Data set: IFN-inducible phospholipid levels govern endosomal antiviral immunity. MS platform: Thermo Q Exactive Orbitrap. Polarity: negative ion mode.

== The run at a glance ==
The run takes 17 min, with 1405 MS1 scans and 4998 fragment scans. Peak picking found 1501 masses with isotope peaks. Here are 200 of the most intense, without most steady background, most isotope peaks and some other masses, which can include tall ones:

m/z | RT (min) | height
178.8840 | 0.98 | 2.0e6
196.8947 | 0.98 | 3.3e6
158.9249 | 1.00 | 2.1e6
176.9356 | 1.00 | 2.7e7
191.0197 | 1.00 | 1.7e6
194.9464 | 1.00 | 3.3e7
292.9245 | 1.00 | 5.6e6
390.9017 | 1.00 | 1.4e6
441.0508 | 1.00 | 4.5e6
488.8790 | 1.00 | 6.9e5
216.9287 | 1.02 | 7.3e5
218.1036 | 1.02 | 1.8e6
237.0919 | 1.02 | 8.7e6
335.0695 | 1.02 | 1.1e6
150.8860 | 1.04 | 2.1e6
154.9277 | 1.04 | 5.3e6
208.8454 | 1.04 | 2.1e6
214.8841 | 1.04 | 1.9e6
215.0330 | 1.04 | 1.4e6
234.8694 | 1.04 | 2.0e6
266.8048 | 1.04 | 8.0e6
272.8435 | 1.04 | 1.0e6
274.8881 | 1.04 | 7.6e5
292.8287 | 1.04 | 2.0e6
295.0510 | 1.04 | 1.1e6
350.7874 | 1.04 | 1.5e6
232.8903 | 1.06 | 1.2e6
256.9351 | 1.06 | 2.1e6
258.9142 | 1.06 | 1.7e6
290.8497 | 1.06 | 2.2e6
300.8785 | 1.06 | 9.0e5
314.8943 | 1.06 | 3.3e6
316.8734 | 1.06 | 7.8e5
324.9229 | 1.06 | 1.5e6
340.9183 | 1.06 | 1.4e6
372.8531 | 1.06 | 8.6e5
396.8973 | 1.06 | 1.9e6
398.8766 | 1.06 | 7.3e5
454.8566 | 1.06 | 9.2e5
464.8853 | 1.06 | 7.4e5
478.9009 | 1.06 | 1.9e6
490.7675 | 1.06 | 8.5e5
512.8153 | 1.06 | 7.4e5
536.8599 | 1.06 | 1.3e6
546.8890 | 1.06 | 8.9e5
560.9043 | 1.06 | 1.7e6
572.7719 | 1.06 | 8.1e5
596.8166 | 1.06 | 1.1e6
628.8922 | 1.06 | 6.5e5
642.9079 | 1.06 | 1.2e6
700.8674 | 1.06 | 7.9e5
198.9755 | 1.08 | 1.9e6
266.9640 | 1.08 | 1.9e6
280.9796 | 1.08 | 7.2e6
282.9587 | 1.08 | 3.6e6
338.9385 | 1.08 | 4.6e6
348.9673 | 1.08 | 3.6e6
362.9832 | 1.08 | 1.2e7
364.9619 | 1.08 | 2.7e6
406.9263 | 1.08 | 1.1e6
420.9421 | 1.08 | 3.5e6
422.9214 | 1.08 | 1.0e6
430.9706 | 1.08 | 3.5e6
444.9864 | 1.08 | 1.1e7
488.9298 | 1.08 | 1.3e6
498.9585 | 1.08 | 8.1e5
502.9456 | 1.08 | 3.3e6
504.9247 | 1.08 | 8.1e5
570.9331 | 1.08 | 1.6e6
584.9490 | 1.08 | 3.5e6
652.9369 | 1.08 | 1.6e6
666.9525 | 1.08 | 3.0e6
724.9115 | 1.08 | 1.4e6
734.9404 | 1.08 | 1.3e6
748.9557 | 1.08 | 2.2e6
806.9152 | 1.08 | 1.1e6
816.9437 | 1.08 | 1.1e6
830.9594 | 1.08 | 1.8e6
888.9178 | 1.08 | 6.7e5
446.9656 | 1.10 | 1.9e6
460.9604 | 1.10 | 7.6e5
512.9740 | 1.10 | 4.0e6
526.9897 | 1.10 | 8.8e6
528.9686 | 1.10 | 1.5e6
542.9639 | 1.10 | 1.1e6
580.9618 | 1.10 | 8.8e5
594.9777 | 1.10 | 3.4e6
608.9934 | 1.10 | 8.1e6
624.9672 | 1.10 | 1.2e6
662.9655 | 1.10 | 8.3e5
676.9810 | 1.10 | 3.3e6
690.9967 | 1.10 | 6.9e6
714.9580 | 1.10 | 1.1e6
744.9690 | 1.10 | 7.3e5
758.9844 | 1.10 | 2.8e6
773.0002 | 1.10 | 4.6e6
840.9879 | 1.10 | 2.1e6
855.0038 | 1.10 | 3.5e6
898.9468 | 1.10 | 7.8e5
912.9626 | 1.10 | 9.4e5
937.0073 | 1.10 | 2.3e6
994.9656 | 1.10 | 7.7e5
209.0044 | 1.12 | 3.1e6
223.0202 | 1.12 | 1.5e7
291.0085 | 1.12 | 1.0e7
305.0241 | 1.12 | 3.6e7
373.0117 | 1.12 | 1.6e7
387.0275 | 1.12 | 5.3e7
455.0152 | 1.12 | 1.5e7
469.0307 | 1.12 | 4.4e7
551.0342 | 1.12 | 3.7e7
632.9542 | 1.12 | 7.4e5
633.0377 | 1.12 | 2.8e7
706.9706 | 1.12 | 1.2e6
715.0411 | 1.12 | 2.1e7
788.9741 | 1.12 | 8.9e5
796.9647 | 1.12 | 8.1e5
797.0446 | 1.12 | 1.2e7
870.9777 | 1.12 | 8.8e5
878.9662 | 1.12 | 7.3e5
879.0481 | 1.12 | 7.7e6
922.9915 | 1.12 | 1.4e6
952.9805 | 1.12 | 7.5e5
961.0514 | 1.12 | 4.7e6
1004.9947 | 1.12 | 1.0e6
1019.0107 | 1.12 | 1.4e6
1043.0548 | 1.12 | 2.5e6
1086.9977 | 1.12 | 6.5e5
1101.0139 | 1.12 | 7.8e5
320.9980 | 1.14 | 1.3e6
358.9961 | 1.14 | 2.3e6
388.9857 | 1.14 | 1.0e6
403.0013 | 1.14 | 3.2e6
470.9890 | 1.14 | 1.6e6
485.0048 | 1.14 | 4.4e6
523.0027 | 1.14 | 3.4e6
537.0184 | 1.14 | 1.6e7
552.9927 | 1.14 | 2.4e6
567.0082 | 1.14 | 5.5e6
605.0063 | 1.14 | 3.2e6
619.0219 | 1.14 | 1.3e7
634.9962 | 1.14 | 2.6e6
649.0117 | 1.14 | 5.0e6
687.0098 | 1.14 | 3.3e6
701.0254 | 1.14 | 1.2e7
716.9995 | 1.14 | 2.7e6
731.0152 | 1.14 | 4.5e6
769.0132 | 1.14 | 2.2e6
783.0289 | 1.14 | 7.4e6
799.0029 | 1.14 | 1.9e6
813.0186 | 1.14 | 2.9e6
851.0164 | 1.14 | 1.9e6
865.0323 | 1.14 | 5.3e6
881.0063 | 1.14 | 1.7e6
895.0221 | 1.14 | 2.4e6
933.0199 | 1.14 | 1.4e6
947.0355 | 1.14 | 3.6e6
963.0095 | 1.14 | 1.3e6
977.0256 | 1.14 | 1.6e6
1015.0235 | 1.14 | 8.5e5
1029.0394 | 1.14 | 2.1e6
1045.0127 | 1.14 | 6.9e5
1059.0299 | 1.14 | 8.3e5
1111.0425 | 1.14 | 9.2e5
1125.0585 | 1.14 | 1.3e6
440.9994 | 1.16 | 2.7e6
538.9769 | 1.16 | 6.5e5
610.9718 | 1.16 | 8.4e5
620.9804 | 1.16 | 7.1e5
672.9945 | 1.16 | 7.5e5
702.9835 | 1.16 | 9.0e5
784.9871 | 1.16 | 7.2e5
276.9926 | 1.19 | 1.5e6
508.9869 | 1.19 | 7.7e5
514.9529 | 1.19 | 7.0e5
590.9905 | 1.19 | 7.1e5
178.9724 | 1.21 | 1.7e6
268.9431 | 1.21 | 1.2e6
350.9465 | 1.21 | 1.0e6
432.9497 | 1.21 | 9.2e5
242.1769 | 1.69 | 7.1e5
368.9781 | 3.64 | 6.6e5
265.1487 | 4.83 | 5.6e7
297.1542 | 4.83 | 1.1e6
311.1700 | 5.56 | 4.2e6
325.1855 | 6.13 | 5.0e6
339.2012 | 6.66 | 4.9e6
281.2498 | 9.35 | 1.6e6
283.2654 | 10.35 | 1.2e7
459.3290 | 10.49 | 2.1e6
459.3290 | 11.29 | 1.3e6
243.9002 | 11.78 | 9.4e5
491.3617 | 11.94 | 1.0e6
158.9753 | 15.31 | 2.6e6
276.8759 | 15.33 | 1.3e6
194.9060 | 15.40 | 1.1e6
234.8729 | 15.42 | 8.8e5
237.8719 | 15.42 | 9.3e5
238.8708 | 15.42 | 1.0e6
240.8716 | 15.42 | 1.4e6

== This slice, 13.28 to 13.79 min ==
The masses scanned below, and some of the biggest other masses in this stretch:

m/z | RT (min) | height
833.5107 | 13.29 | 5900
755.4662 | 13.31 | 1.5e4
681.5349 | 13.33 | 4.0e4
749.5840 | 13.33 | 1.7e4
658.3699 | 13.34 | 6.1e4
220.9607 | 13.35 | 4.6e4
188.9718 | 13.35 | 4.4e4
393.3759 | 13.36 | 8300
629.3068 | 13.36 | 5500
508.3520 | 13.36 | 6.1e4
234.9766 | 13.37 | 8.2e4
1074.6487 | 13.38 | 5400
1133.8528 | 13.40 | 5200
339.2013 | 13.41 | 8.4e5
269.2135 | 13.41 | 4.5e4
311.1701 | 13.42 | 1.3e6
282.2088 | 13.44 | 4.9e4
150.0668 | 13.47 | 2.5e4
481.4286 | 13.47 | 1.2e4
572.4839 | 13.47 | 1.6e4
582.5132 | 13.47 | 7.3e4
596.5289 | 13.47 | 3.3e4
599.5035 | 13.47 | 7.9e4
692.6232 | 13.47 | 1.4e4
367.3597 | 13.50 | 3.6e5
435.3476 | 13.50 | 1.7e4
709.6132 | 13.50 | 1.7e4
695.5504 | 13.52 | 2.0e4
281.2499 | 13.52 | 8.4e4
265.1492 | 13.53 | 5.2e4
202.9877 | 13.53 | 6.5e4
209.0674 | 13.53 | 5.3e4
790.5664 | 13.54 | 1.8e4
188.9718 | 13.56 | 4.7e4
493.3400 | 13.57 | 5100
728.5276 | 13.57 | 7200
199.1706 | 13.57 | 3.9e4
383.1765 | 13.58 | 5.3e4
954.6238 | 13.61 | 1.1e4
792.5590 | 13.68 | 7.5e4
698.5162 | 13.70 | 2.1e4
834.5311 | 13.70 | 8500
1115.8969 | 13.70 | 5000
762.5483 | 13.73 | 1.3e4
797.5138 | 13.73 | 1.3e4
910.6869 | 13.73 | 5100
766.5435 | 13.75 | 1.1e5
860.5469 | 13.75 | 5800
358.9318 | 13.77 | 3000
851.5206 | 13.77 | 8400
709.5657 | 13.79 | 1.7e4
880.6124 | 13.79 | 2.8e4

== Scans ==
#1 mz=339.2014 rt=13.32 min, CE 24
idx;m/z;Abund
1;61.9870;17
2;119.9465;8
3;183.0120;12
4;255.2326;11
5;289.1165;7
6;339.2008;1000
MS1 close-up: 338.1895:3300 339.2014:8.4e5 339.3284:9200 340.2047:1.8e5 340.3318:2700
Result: Tentative composition C19H31O3S-. This scan alone may not settle the call.

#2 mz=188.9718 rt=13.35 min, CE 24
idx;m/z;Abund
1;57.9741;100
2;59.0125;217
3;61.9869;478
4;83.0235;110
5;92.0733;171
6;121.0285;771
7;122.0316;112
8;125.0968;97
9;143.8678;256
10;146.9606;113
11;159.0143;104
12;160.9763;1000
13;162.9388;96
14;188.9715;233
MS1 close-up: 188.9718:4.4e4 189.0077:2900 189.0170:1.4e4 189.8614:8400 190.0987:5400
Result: Mass differences fit CO to 160.9763, C2H2O to 146.9606.

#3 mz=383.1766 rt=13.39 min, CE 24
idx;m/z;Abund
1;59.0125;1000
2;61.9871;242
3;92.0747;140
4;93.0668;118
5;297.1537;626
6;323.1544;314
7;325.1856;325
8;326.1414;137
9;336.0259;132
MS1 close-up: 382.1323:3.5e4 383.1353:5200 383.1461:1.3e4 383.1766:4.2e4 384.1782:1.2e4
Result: Mass differences fit C2H4O2 to 323.1544. Candidate ion formulas, none certain: C22H24FN2O3-, score 0.20.

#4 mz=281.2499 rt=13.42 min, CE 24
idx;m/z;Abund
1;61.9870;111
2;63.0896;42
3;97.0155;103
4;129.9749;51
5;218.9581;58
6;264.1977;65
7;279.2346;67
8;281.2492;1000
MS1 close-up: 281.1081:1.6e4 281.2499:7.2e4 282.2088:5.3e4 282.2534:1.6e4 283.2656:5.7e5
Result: Tentative composition C18H33O2-.

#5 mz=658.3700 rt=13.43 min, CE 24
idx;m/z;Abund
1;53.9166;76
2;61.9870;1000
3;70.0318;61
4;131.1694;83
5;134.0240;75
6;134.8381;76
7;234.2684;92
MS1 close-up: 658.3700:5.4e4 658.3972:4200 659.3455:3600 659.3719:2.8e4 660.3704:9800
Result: Candidate ion formulas, none certain: C29H56NO15-, score 0.13.

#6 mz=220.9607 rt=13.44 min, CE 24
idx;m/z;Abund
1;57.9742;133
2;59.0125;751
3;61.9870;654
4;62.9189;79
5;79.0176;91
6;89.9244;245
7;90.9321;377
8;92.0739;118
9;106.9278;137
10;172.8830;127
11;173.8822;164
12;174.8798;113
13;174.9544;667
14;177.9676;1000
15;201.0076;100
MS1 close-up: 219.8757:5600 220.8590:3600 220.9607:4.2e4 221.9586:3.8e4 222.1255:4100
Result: Reads as inorganic or metal-containing ion.

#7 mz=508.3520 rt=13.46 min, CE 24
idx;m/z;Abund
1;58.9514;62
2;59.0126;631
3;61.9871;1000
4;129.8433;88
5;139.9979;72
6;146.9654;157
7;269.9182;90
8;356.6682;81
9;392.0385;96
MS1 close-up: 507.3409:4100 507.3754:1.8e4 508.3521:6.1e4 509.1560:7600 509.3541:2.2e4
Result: Candidate ion formulas, none certain: C25H50NO9-, score 0.29.

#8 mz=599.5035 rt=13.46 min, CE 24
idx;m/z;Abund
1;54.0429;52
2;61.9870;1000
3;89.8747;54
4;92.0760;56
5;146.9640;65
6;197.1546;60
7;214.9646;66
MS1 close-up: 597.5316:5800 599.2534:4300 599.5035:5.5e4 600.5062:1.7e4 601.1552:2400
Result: Reads as inorganic or metal-containing ion.

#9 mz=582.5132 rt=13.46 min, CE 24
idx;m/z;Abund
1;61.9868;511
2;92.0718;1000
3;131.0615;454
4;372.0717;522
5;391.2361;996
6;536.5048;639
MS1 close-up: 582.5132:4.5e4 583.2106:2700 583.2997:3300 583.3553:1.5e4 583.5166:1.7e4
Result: Mass differences fit CH2O2 to 536.5048. Tentative composition C35H68NO5-. This scan alone may not settle the call. Some main peaks are unassigned, so the spectrum may be mixed.

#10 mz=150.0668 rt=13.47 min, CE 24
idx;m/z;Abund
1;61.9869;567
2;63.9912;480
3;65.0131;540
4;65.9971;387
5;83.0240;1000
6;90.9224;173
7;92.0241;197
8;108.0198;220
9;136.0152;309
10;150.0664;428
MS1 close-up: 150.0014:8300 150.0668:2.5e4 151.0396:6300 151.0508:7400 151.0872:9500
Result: Mass differences fit C3H6 to 108.0198.

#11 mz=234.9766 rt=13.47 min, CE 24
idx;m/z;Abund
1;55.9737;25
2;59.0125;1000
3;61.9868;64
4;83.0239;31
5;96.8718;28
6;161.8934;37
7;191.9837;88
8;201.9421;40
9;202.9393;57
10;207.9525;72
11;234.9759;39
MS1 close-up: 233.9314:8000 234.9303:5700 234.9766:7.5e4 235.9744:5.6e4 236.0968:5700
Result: Candidate ion formulas, none certain: C6H4ClN2O6-, score 0.50.

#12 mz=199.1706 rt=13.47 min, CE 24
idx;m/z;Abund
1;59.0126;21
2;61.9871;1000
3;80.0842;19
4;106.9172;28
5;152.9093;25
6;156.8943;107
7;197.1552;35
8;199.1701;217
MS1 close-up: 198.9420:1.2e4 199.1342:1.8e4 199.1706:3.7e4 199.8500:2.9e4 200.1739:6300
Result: Reads as inorganic or metal-containing ion. The spectrum may be mixed.

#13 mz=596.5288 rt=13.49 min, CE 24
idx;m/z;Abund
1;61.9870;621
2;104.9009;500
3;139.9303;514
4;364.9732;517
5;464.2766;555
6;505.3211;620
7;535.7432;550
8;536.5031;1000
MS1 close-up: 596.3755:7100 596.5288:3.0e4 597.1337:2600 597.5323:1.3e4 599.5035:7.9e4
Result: Tentative composition C36H70NO5-. This scan alone may not settle the call. Some main peaks are unassigned, so the spectrum may be mixed.

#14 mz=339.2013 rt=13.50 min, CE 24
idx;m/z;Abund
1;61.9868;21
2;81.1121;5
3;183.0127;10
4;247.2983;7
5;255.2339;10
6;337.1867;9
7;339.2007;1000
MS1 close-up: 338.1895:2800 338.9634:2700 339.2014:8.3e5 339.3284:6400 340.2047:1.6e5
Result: Tentative composition C19H31O3S-. This scan alone may not settle the call.

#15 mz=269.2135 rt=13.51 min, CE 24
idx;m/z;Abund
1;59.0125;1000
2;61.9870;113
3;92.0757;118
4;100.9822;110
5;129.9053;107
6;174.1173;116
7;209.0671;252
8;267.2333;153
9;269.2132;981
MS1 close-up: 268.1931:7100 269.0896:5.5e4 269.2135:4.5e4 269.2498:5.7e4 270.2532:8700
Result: Candidate ion formulas, none certain: C16H29O3-, score 0.25. The spectrum may be mixed.

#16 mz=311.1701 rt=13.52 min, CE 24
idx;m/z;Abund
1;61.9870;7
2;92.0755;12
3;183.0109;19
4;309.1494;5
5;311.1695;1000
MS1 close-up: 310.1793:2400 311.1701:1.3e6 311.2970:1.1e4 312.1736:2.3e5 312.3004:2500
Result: Tentative composition C17H27O3S-. This scan alone may not settle the call.

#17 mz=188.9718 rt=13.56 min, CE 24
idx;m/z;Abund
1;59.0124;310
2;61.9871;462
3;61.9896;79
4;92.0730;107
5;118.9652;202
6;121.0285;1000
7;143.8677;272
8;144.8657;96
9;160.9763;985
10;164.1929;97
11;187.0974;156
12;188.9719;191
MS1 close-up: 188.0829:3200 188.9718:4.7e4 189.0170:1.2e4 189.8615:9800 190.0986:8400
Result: Mass differences fit CO to 160.9763.

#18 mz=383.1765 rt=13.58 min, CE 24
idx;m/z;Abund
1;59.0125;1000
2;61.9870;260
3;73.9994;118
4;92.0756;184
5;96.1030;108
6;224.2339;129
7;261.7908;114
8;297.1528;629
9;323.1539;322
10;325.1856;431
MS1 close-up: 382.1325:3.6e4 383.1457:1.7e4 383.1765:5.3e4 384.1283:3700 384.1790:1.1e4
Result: Mass differences fit C2H4O2 to 323.1539. Candidate ion formulas, none certain: C17H27N4O4S-, score 0.17.

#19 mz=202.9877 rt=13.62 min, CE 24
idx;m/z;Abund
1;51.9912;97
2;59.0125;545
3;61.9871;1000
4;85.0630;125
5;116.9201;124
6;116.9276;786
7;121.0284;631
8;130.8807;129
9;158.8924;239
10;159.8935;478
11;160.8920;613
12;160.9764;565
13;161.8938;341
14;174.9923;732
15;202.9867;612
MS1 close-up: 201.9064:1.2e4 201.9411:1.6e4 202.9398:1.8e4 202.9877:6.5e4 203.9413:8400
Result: Reads as inorganic or metal-containing ion. This scan alone may not settle the call.

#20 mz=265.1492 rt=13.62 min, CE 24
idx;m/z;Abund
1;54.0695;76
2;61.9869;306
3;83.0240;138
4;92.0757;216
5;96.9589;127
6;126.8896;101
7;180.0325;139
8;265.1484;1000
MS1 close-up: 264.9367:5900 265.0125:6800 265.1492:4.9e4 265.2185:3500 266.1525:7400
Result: Tentative composition C12H25O4S-.

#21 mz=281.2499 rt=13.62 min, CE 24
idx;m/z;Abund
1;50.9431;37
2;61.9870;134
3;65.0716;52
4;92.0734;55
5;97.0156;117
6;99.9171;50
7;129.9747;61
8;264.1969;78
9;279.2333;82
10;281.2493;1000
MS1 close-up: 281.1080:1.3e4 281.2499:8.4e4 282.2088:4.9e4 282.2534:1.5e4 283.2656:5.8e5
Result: Tentative composition C18H33O2-.

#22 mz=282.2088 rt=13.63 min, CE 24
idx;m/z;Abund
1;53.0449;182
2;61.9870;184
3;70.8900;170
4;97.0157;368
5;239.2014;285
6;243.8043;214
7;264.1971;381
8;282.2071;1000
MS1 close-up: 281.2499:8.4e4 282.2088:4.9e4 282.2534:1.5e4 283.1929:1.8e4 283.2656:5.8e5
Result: Mass differences fit H2O to 264.1971. Tentative composition C16H28NO3-.

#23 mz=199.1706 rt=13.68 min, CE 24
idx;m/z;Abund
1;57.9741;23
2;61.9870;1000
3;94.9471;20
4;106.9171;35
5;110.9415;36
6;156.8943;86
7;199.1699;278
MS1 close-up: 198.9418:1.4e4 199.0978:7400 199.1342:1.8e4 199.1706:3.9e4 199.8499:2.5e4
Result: Reads as inorganic or metal-containing ion. The spectrum may be mixed.

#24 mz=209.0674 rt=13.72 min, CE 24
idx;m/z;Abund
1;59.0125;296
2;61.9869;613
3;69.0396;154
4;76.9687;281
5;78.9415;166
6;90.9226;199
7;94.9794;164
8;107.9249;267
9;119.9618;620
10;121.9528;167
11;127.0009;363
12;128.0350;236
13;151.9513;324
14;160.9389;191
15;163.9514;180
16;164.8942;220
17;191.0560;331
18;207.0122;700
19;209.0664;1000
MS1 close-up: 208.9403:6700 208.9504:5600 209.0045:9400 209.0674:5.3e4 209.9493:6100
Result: Mass differences fit H2O to 191.0560.

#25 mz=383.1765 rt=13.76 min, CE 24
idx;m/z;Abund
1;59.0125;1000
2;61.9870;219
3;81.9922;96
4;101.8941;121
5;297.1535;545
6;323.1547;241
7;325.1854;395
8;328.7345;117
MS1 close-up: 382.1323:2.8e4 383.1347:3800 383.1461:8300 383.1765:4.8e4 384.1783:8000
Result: Mass differences fit C2H4O2 to 323.1547. Candidate ion formulas, none certain: C17H27N4O4S-, score 0.19.

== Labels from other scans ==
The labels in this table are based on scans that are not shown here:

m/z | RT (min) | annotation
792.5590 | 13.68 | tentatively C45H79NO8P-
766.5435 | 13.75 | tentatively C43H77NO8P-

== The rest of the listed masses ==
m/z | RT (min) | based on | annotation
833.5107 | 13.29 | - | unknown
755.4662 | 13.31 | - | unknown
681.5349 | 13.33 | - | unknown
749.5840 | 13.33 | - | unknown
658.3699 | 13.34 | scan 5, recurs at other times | unknown (perhaps background, or a peak's tail)
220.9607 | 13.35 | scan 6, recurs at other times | probably an inorganic or metal-containing ion (perhaps background, or a peak's tail)
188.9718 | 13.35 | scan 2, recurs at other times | unknown (perhaps background, or a peak's tail)
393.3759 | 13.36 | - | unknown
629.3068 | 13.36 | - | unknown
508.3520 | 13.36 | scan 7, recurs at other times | unknown (perhaps background, or a peak's tail)
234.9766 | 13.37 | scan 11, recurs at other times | unknown (perhaps background, or a peak's tail)
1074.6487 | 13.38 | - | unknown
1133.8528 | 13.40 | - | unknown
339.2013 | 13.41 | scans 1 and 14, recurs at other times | tentatively C19H31O3S- (perhaps background, or a peak's tail)
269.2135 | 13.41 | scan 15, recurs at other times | unknown (perhaps background, or a peak's tail)
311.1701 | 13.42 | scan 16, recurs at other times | tentatively C17H27O3S- (perhaps background, or a peak's tail)
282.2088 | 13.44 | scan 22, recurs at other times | tentatively C16H28NO3- (perhaps background, or a peak's tail)
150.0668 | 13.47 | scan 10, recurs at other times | unknown (perhaps background, or a peak's tail)
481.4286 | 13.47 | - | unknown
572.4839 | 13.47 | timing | probably [M+Cl]- of the molecule that gives 582.5132 (tentatively C34H67NO3)
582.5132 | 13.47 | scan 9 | tentatively C35H68NO5- (the spectrum may be mixed), which with 572.4839 and 599.5035 fits [M+HCOO]- of C34H67NO3
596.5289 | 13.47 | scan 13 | tentatively C36H70NO5- (the spectrum may be mixed)
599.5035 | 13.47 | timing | probably [M+NO3]- of the molecule that gives 582.5132 (tentatively C34H67NO3)
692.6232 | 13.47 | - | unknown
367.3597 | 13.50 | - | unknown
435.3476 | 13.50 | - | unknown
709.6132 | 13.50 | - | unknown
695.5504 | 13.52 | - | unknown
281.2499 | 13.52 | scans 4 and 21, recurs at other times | tentatively C18H33O2- (perhaps background, or a peak's tail)
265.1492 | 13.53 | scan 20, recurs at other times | tentatively C12H25O4S- (perhaps background, or a peak's tail)
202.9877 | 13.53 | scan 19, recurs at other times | probably an inorganic or metal-containing ion (perhaps background, or a peak's tail)
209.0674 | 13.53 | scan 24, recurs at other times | unknown (perhaps background, or a peak's tail)
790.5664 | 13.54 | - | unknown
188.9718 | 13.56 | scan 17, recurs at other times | unknown (perhaps background, or a peak's tail)
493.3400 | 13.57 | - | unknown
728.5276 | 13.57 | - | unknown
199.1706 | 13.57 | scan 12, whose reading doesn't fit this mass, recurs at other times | unknown (perhaps background, or a peak's tail)
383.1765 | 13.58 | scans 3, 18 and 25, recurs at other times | unknown (perhaps background, or a peak's tail)
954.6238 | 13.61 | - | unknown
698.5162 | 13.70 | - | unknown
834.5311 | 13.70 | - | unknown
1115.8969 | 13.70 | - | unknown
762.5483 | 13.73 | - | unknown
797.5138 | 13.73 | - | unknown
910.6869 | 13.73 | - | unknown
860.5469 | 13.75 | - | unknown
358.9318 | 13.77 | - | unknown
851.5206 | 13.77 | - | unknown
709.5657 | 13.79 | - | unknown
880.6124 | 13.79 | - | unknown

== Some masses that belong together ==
- At 13.47 min, 3 masses probably come from one molecule, C34H67NO3: 582.5132 [M+HCOO]-, 572.4839 [M+Cl]- and 599.5035 [M+NO3]-.